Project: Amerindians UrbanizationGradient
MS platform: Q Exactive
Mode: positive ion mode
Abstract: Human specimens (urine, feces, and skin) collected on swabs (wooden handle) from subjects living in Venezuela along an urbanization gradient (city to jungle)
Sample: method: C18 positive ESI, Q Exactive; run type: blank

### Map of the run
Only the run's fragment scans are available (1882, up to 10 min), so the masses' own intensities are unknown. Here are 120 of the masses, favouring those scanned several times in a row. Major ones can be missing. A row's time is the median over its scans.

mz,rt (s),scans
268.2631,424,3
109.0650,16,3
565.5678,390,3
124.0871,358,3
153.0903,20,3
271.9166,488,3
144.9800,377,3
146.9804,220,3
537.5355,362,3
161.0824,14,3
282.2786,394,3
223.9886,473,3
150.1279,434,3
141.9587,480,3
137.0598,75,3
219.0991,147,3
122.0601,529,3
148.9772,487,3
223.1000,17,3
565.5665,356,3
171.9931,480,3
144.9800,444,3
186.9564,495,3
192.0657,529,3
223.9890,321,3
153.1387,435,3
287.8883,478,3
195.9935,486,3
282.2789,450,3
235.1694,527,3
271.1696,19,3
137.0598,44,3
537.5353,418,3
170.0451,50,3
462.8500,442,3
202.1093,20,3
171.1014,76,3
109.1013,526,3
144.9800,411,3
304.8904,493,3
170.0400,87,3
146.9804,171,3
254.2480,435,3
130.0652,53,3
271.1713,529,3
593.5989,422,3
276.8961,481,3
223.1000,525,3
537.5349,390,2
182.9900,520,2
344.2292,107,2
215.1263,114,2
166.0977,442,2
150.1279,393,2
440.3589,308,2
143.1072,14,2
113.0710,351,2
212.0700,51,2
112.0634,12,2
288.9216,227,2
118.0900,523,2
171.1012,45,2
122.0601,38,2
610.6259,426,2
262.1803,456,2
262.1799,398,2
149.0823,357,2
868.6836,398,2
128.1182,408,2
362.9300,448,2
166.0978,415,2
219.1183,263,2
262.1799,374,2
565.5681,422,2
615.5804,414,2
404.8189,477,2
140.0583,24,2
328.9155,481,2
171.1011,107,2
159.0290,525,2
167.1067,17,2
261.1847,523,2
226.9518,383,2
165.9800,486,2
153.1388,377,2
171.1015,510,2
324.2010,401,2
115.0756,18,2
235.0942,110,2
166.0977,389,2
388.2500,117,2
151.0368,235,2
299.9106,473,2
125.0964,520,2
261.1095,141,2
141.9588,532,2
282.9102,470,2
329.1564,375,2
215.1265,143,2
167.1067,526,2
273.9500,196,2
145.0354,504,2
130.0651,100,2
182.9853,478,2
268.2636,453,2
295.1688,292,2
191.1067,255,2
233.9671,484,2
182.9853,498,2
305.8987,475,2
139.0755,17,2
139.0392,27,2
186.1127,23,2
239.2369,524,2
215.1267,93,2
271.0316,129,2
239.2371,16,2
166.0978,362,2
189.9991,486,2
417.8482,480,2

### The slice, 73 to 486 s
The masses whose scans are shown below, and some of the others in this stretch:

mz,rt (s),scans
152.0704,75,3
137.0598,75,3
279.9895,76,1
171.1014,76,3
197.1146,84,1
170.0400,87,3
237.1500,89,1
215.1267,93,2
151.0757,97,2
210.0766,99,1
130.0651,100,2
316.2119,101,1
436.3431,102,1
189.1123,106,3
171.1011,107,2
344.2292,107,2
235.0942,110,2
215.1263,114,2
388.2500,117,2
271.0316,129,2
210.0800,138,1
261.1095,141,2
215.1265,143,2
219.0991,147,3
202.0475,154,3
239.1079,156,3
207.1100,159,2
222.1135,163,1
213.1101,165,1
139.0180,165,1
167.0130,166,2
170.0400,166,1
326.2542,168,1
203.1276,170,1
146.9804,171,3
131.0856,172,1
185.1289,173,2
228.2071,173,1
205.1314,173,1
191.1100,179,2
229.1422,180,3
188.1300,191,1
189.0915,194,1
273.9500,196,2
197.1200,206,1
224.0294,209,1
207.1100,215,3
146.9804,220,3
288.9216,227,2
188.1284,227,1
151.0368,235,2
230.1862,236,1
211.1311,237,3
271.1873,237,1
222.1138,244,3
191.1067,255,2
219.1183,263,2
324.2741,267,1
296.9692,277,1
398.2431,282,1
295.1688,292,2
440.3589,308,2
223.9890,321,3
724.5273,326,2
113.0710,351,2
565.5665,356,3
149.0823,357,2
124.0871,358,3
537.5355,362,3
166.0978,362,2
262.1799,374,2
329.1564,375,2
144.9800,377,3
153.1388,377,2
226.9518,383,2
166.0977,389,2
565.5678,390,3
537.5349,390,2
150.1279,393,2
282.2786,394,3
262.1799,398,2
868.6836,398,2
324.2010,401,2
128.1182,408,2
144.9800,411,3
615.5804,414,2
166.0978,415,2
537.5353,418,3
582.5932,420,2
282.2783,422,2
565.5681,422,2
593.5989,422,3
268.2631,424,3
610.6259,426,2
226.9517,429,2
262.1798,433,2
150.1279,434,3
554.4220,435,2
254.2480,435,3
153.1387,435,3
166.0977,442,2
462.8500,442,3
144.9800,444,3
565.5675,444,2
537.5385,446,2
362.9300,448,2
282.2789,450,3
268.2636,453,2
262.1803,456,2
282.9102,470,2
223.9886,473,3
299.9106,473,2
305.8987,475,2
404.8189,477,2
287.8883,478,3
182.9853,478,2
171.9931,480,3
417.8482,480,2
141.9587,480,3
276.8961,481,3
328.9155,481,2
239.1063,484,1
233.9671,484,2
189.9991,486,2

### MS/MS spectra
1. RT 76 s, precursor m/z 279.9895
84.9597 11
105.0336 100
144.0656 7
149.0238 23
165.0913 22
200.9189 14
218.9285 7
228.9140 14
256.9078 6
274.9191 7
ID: No annotation.

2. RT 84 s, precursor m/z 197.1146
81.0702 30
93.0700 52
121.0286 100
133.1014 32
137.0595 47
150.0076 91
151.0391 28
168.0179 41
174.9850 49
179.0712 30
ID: Not annotated.

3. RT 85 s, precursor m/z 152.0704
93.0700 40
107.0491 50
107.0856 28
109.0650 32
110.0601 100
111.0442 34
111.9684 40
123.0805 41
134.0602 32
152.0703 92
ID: Composition C8H10NO2+; not identified further.
Annotated peaks: 152.0703 precursor; 134.0602 C8H8NO+ (H2O lost); 111.0442 C6H7O2+ (C2H3N lost); 110.0601 C6H8NO+ (C2H2O lost); 109.0650 C7H9O+ (HNCO lost); 107.0491 C7H7O+ (CH3NO lost); 93.0700 C7H9+ (CHNO2 lost)

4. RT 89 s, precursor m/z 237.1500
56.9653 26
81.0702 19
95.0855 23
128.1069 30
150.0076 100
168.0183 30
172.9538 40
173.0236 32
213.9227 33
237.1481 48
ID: By mass alone: 95.0855 C7H11+, 81.0702 C6H9+.

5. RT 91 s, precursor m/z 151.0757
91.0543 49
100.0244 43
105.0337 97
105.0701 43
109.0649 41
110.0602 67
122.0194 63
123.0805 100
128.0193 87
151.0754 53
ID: Composition C9H11O2+; not identified further. May be an in-source fragment.
Annotated peaks: 151.0754 precursor; 123.0805 C8H11O+ (CO lost); 109.0649 C7H9O+ (C2H2O lost); 105.0701 C8H9+ (CH2O2 lost); 105.0337 C7H5O+ (C2H6O lost); 91.0543 C7H7+ (C2H4O2 lost)

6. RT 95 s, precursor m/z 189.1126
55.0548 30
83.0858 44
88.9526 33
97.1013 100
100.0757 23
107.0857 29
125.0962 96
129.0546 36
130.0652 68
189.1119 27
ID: Ion C9H17O4+, likely [M+H]+ of C9H16O4; structure open.
Annotated peaks: 189.1119 precursor; 129.0546 C6H9O3+ (C3H8O lost); 125.0962 C8H13O+ (CH2O2 + H2O lost); 107.0857 C8H11+; 97.1013 C7H13+ (C2H4O4 lost); 83.0858 C6H11+; 55.0548 C4H7+

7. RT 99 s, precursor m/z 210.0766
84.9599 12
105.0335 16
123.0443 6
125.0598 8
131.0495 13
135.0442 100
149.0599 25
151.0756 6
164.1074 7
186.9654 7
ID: Composition C10H12NO4+; not identified further.
Annotated peaks: 151.0756 C9H11O2+ (CHNO2 lost); 149.0599 C9H9O2+ (CH3NO2 lost); 135.0442 C8H7O2+ (C2H5NO2 lost); 131.0495 C9H7O+ (CH5NO3 lost); 125.0598 C7H9O2+ (C3H3NO2 lost); 123.0443 C7H7O2+ (C3H5NO2 lost); 105.0335 C7H5O+

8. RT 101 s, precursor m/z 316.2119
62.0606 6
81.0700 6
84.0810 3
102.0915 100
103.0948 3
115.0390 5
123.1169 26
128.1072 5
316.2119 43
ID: Ion C16H30NO5+, likely [M+H]+ of C16H29NO5; structure open. Likely class: Fatty Acyls.
Annotated peaks: 316.2119 precursor; 128.1072 C7H14NO+; 123.1169 C9H15+; 115.0390 C5H7O3+; 102.0915 C5H12NO+; 81.0700 C6H9+; 62.0606 C2H8NO+
Structure candidates for C16H29NO5 [M+H]+, most likely first: COC(=O)CCC(=O)OCCN1C(C)(C)CC(O)CC1(C)C 11%; CC1(C)CC(OC(=O)CCCC(=O)O)CC(C)(C)N1CCO (in silico) 3%; COC(=O)CCC(=O)OC1CC(C)(C)N(CCO)C(C)(C)C1 (in silico) 3%; not listed 83%

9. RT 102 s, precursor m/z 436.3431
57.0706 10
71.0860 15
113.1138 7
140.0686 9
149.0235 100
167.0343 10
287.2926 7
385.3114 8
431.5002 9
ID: Ion C26H46NO4+, likely [M+NH4]+ of C26H42O4; structure open. Likely class: Benzene and substituted derivatives.
Annotated peaks: 167.0343 C8H7O4+; 149.0235 C8H5O3+; 71.0860 C5H11+; 57.0706 C4H9+
Structure candidates for C26H42O4 [M+NH4]+, most likely first: Dinonyl phthalate, CCCCCCCCCOC(=O)c1ccccc1C(=O)OCCCCCCCCC 11%; Octyl decyl phthalate, CCCCCCCCCCOC(=O)c1ccccc1C(=O)OCCCCCCCC 5%; 1-O-heptyl 2-O-undecyl benzene-1,2-dicarboxylate, CCCCCCCCCCCOC(=O)c1ccccc1C(=O)OCCCCCCC 4%; bis(2-ethylheptyl) benzene-1,2-dicarboxylate, CCCCCC(CC)COC(=O)c1ccccc1C(=O)OCC(CC)CCCCC 3%; not listed 77%

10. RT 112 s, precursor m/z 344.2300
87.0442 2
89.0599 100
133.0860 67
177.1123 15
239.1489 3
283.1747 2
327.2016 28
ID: heptaethylene glycol, OCCOCCOCCOCCOCCOCCOCCO; C14H30O8, [M+NH4]+. No standard was run. Likely class: Organooxygen compounds.
Annotated peaks: 327.2016 C14H31O8+ (NH3 lost); 177.1123 C8H17O4+ (piece *CCOCCOCCOCCO); 133.0860 C6H13O3+ (piece *CCOCCOCCO); 89.0599 C4H9O2+ (piece *CCOCCO)
Structure candidates for C14H30O8 [M+NH4]+, most likely first: heptaethylene glycol, OCCOCCOCCOCCOCCOCCOCCO 96%; not listed 4%

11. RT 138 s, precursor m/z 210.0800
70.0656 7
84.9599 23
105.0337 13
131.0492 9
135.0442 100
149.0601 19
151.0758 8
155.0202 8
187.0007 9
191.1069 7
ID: By mass alone: 70.0656 C4H8N+.

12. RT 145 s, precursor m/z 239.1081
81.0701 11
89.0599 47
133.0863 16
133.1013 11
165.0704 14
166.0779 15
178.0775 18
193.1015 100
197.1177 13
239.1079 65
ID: Ion C16H15O2+, likely [M+H]+ of C16H14O2; structure open.
Annotated peaks: 239.1079 precursor; 193.1015 C15H13+ (CH2O2 lost); 178.0775 C14H10+•; 166.0779 C13H10+•; 165.0704 C13H9+ (C3H6O2 lost); 81.0701 C6H9+
Structure candidates, most likely first: Cicloprofen, CC(C(=O)O)c1ccc2c(c1)Cc1ccccc1-2 as [M+H]+ 13%; 2-[4-[hydroxy(phenyl)methyl]phenyl]propanoic acid, CC(C(=O)O)c1ccc(C(O)c2ccccc2)cc1 as [M+H-H2O]+ 5%; not listed 82%

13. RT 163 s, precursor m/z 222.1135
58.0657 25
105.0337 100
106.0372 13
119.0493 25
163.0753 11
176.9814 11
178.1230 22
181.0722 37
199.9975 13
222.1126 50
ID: Composition C12H16NO3+; not identified further. A better scan would help confirm this.
Annotated peaks: 222.1126 precursor; 178.1230 C11H16NO+ (CO2 lost); 163.0753 C10H11O2+ (C2H5NO lost); 119.0493 C8H7O+; 105.0337 C7H5O+; 58.0657 C3H8N+
Structure candidates for C12H16NO3 [M]+, most likely first: C[N+](C)(C)C(C(=O)O)C(=O)c1ccccc1 (in silico) 13%; not listed 87%

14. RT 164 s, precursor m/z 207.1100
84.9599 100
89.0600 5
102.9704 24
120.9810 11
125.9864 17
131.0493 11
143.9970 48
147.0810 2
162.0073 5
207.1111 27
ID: Ion formula probably C9H16N2NaO2+. This ion alone may not settle the call. Some main peaks are unassigned, so the spectrum may be mixed.

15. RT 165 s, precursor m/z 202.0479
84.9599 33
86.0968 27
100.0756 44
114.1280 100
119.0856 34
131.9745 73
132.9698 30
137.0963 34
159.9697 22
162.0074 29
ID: No annotation.

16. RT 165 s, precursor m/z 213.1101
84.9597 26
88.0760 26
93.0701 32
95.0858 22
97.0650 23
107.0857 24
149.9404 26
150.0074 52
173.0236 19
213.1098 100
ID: Ion formula probably C9H18NaO4+. The call may need more than this one scan.

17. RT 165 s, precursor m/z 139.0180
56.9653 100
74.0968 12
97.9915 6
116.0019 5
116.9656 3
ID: Reads as inorganic or metal-containing ion.

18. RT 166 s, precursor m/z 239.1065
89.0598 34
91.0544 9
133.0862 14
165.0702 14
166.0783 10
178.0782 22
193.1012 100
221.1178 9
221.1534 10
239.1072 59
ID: Ion C16H15O2+, likely [M+H]+ of C16H14O2; structure open.
Annotated peaks: 239.1072 precursor; 193.1012 C15H13+ (CH2O2 lost); 178.0782 C14H10+•; 166.0783 C13H10+•; 165.0702 C13H9+ (C3H6O2 lost); 91.0544 C7H7+
Structure candidates, most likely first: Cicloprofen, CC(C(=O)O)c1ccc2c(c1)Cc1ccccc1-2 as [M+H]+ 13%; 2-[4-[hydroxy(phenyl)methyl]phenyl]propanoic acid, CC(C(=O)O)c1ccc(C(O)c2ccccc2)cc1 as [M+H-H2O]+ 5%; not listed 82%

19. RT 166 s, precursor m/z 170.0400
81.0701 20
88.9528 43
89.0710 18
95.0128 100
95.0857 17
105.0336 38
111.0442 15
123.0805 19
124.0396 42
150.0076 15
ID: By mass alone: 111.0442 C6H7O2+, 95.0128 C5H3O2+.

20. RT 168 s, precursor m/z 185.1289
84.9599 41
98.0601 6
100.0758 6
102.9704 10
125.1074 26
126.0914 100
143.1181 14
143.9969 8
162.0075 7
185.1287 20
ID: Ion C9H17N2O2+, likely [M+H]+ of C9H16N2O2; structure open.
Annotated peaks: 185.1287 precursor; 143.1181 C7H15N2O+ (C2H2O lost); 126.0914 C7H12NO+ (C2H5NO lost); 125.1074 C7H13N2+ (C2H4O2 lost); 100.0758 C5H10NO+ (C4H7NO lost); 98.0601 C5H8NO+ (C4H9NO lost)
Structure candidates for C9H16N2O2 [M+H]+, most likely first: N-[3-(2-oxopyrrolidin-1-yl)propyl]acetamide, CC(=O)NCCCN1CCCC1=O 51%; not listed 49%

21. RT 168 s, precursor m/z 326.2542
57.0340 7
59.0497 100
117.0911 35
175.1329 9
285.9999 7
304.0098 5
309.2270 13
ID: Likely PPG (5), CC(O)COC(C)COC(C)COC(C)COC(C)CO (C15H32O6, [M+NH4]+). Likely class: Organooxygen compounds.
Annotated peaks: 309.2270 C15H33O6+ (NH3 lost); 175.1329 C9H19O3+; 117.0911 C6H13O2+; 59.0497 C3H7O+; 57.0340 C3H5O+
Structure candidates for C15H32O6 [M+NH4]+, most likely first: PPG (5), CC(O)COC(C)COC(C)COC(C)COC(C)CO 70%; OCCCOCCCOCCCOCCCOCCCO 9%; CC(O)COCC(C)OC(C)COCC(C)OC(C)CO 3%; not listed 18%

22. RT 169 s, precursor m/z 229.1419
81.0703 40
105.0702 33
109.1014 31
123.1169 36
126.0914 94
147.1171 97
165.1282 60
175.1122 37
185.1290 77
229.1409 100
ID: By mass alone: 123.1169 C9H15+, 109.1014 C8H13+, 81.0703 C6H9+.

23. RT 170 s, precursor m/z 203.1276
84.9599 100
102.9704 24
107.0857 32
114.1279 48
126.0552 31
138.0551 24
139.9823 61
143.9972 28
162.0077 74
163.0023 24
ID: Unassigned.

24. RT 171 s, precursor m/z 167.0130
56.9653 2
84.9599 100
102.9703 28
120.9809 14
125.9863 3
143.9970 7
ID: Reads as inorganic or metal-containing ion.

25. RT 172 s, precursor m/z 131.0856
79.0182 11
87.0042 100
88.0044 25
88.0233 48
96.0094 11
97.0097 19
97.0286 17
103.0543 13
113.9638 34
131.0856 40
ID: Ion formula probably C10H11+. A better scan would help confirm this. Some main peaks are unassigned, so the spectrum may be mixed.

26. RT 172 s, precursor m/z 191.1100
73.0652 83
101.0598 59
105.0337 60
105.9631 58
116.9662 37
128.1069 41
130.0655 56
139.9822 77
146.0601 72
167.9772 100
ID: By mass alone: 128.1069 C7H14NO+, 101.0598 C5H9O2+, 73.0652 C4H9O+.

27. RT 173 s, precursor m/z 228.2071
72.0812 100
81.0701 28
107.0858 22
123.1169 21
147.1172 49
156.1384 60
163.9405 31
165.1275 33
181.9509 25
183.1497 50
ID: Ion formula probably C12H26N3O+. A better scan would help confirm this.
Annotated peaks: 183.1497 C10H19N2O+ (C2H7N lost); 156.1384 C9H18NO+ (C3H8N2 lost); 123.1169 C9H15+; 107.0858 C8H11+; 81.0701 C6H9+; 72.0812 C4H10N+

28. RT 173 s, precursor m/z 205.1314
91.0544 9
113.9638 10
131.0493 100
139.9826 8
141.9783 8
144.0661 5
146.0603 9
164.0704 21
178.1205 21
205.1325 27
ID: Composition C10H18N2NaO+; not identified further. This ion alone may not settle the call. Some main peaks are unassigned, so the spectrum may be mixed.

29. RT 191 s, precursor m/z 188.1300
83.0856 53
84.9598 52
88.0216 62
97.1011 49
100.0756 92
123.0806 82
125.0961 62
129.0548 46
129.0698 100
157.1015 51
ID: By mass alone: 157.1015 C12H13+, 129.0698 C10H9+, 129.0548 C6H9O3+, 125.0961 C8H13O+, 100.0756 C5H10NO+, 97.1011 C7H13+, 83.0856 C6H11+.

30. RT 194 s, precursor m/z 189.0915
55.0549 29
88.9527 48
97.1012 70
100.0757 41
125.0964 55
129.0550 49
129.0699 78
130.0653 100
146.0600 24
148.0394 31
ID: Composition C12H13O2+; not identified further. A better scan would help confirm this. Some main peaks are unassigned, so the spectrum may be mixed.

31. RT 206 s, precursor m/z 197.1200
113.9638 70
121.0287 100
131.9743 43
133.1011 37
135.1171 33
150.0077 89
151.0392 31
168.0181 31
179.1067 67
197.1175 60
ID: Not annotated.

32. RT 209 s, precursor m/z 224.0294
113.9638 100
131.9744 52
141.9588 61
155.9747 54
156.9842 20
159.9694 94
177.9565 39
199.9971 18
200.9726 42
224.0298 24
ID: Reads as inorganic or metal-containing ion.

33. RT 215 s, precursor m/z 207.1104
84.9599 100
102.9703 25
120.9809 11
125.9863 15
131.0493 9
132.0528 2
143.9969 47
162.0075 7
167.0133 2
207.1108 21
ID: Composition C9H16N2NaO2+; not identified further. This ion alone may not settle the call. Some main peaks are unassigned, so the spectrum may be mixed.

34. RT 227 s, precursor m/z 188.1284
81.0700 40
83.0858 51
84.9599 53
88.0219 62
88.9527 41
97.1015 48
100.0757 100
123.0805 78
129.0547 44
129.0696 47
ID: Ion formula probably C9H18NO3+.
Annotated peaks: 129.0547 C6H9O3+ (C3H9N lost); 123.0805 C8H11O+; 100.0757 C5H10NO+ (C4H8O2 lost); 97.1015 C7H13+ (C2H5NO3 lost); 83.0858 C6H11+; 81.0700 C6H9+

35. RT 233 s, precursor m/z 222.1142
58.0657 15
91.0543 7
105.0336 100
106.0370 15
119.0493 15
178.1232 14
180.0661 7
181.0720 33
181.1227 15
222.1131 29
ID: By mass alone: 91.0543 C7H7+, 58.0657 C3H8N+.

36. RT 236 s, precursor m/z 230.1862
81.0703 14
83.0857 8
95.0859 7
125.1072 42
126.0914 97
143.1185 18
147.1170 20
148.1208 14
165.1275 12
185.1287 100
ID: Ion formula probably C11H24N3O2+. The call may need more than this one scan.
Annotated peaks: 185.1287 C9H17N2O2+ (C2H7N lost); 143.1185 C7H15N2O+ (C4H9NO lost); 126.0914 C7H12NO+; 125.1072 C7H13N2+; 95.0859 C7H11+; 83.0857 C6H11+; 81.0703 C6H9+

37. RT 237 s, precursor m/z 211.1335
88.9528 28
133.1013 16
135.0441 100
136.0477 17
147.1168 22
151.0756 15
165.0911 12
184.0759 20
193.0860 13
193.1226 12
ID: Mass differences fit H2O to 193.1226, C2H6O to 165.0911, CH2O2 + H2O to 147.1168. By mass alone: 147.1168 C11H15+, 133.1013 C10H13+.

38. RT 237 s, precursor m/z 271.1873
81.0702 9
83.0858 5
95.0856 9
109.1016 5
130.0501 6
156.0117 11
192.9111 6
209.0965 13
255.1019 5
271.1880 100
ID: Ion formula probably C13H28NaO4+. This ion alone may not settle the call.

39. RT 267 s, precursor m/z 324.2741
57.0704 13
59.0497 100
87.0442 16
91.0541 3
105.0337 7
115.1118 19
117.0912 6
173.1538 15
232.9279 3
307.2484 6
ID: Ion C16H38NO5+, likely [M+NH4]+ of C16H34O5; structure open. Likely class: Organooxygen compounds.
Annotated peaks: 307.2484 C16H35O5+ (NH3 lost); 173.1538 C10H21O2+; 117.0912 C6H13O2+; 115.1118 C7H15O+; 87.0442 C4H7O2+; 59.0497 C3H7O+; 57.0704 C4H9+

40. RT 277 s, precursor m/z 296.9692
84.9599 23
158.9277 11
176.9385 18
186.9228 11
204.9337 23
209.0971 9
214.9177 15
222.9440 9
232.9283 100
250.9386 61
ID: Reads as inorganic or metal-containing ion.

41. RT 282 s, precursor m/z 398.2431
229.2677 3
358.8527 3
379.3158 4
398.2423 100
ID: Composition C21H33N3NaO3+; not identified further. This ion alone may not settle the call.

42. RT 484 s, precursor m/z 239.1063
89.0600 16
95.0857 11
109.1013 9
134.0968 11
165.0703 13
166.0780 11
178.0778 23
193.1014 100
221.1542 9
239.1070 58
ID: Ion C16H15O2+, likely [M+H]+ of C16H14O2; structure open.
Annotated peaks: 239.1070 precursor; 193.1014 C15H13+ (CH2O2 lost); 178.0778 C14H10+•; 166.0780 C13H10+•; 165.0703 C13H9+ (C3H6O2 lost)
Structure candidates, most likely first: Cicloprofen, CC(C(=O)O)c1ccc2c(c1)Cc1ccccc1-2 as [M+H]+ 13%; 2-[4-[hydroxy(phenyl)methyl]phenyl]propanoic acid, CC(C(=O)O)c1ccc(C(O)c2ccccc2)cc1 as [M+H-H2O]+ 5%; not listed 82%

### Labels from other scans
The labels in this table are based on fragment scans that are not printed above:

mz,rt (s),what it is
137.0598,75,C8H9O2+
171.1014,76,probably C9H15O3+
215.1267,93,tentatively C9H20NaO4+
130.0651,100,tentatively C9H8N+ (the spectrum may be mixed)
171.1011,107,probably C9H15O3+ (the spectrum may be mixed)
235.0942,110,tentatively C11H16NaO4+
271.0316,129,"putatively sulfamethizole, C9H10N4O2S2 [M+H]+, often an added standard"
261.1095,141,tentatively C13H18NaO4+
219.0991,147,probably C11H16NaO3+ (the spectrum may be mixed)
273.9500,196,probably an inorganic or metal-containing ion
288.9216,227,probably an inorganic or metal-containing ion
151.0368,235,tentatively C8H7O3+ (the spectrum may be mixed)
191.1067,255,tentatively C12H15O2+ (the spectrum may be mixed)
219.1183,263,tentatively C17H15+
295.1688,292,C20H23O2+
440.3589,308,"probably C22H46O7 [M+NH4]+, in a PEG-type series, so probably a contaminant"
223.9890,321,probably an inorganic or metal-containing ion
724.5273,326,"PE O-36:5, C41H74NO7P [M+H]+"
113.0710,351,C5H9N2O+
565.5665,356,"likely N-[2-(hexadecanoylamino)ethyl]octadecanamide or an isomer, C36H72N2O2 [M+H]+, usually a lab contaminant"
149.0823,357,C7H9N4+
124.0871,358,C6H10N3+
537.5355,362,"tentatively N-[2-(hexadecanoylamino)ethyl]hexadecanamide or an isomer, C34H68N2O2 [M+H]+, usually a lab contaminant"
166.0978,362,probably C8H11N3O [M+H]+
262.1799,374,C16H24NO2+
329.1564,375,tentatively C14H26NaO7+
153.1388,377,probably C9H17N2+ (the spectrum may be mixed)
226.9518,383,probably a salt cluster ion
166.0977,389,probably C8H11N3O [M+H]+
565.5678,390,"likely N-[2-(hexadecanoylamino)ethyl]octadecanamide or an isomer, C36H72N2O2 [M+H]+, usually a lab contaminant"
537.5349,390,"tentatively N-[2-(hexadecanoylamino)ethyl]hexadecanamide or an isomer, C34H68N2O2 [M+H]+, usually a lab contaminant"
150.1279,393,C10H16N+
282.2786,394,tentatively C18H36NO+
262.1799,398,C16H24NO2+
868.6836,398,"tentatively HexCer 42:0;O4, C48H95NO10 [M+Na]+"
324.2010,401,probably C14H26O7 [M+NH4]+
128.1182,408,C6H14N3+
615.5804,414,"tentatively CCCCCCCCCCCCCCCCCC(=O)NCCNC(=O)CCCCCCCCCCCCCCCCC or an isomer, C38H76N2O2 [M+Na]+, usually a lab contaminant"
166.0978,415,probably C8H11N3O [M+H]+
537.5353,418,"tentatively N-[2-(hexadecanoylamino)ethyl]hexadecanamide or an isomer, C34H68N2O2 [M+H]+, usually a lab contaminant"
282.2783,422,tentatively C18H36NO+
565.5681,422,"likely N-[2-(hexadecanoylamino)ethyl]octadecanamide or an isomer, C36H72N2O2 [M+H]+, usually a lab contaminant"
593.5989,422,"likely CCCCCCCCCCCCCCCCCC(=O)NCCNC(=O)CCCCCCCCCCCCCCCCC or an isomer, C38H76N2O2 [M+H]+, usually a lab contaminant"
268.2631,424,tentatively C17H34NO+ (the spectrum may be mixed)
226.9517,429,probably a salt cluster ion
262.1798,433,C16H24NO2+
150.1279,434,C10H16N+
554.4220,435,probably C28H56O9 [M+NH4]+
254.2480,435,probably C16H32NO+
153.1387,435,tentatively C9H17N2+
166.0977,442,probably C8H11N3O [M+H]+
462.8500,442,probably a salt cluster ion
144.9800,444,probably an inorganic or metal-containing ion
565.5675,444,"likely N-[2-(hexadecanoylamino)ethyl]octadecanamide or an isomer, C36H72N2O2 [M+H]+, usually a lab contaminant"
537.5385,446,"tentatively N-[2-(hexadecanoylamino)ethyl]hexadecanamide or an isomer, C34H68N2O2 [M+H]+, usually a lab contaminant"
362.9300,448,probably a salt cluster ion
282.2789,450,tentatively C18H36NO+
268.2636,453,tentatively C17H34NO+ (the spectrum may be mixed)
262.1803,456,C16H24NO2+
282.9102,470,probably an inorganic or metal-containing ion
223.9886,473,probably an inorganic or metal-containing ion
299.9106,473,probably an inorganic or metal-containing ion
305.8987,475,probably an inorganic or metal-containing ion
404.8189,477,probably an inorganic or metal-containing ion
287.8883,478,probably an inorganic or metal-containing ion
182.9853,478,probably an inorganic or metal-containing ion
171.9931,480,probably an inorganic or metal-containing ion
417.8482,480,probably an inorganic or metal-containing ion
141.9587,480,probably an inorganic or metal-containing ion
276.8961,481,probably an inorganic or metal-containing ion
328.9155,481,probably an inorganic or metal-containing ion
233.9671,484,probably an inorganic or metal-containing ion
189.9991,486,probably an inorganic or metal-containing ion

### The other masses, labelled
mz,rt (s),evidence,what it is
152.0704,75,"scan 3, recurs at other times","C8H10NO2+ (perhaps background, or a peak's tail)"
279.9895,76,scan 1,no label
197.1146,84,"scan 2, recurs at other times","no label (perhaps background, or a peak's tail)"
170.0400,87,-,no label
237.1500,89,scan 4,no label
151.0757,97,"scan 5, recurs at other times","C9H11O2+ (perhaps background, or a peak's tail)"
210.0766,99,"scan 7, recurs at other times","C10H12NO4+ (perhaps background, or a peak's tail)"
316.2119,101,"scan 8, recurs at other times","probably C16H29NO5 [M+H]+ (perhaps background, or a peak's tail)"
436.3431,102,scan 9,probably C26H42O4 [M+NH4]+
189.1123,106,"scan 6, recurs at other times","probably C9H16O4 [M+H]+ (perhaps background, or a peak's tail)"
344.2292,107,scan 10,"heptaethylene glycol, C14H30O8 [M+NH4]+, usually a lab contaminant"
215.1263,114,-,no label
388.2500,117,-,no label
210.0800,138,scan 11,no label
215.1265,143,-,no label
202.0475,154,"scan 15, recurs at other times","no label (perhaps background, or a peak's tail)"
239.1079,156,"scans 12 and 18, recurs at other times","probably C16H14O2 [M+H]+ (perhaps background, or a peak's tail)"
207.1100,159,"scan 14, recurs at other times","tentatively C9H16N2NaO2+ (the spectrum may be mixed) (perhaps background, or a peak's tail)"
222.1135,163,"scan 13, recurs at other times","probably C12H16NO3+ (perhaps background, or a peak's tail)"
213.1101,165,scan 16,tentatively C9H18NaO4+
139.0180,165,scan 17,probably an inorganic or metal-containing ion
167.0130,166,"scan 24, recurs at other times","probably an inorganic or metal-containing ion (perhaps background, or a peak's tail)"
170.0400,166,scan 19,no label
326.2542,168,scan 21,"likely PPG (5), C15H32O6 [M+NH4]+, usually a lab contaminant"
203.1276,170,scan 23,no label
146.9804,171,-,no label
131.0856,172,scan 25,tentatively C10H11+ (the spectrum may be mixed)
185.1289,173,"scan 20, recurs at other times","probably C9H16N2O2 [M+H]+ (perhaps background, or a peak's tail)"
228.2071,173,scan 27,tentatively C12H26N3O+
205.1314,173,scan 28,probably C10H18N2NaO+ (the spectrum may be mixed)
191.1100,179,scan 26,no label
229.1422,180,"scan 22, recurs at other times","no label (perhaps background, or a peak's tail)"
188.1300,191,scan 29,no label
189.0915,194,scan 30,probably C12H13O2+ (the spectrum may be mixed)
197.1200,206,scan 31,no label
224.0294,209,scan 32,probably an inorganic or metal-containing ion
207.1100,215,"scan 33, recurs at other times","probably C9H16N2NaO2+ (the spectrum may be mixed) (perhaps background, or a peak's tail)"
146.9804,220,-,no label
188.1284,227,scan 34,tentatively C9H18NO3+
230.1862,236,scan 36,tentatively C11H24N3O2+
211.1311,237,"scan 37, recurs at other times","no label (perhaps background, or a peak's tail)"
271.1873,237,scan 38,tentatively C13H28NaO4+
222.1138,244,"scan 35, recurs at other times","no label (perhaps background, or a peak's tail)"
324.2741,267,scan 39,probably C16H34O5 [M+NH4]+
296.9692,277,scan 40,probably an inorganic or metal-containing ion
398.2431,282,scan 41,probably C21H33N3NaO3+
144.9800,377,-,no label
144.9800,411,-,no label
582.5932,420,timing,"probably [M+NH4]+ of the molecule that gives 565.5681 (likely N-[2-(hexadecanoylamino)ethyl]octadecanamide or an isomer), usually a lab contaminant"
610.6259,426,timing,"probably [M+NH4]+ of the molecule that gives 593.5989 (C38H76N2O2), usually a lab contaminant"
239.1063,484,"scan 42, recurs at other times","probably C16H14O2 [M+H]+ (perhaps background, or a peak's tail)"

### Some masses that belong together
- At 422 s, 2 masses probably come from one molecule, likely N-[2-(hexadecanoylamino)ethyl]octadecanamide or an isomer (C36H72N2O2), usually a lab contaminant: 565.5681 [M+H]+ and 582.5932 [M+NH4]+.
- At 422 s, 2 masses probably come from one molecule, likely CCCCCCCCCCCCCCCCCC(=O)NCCNC(=O)CCCCCCCCCCCCCCCCC or an isomer (C38H76N2O2), usually a lab contaminant: 593.5989 [M+H]+ and 610.6259 [M+NH4]+.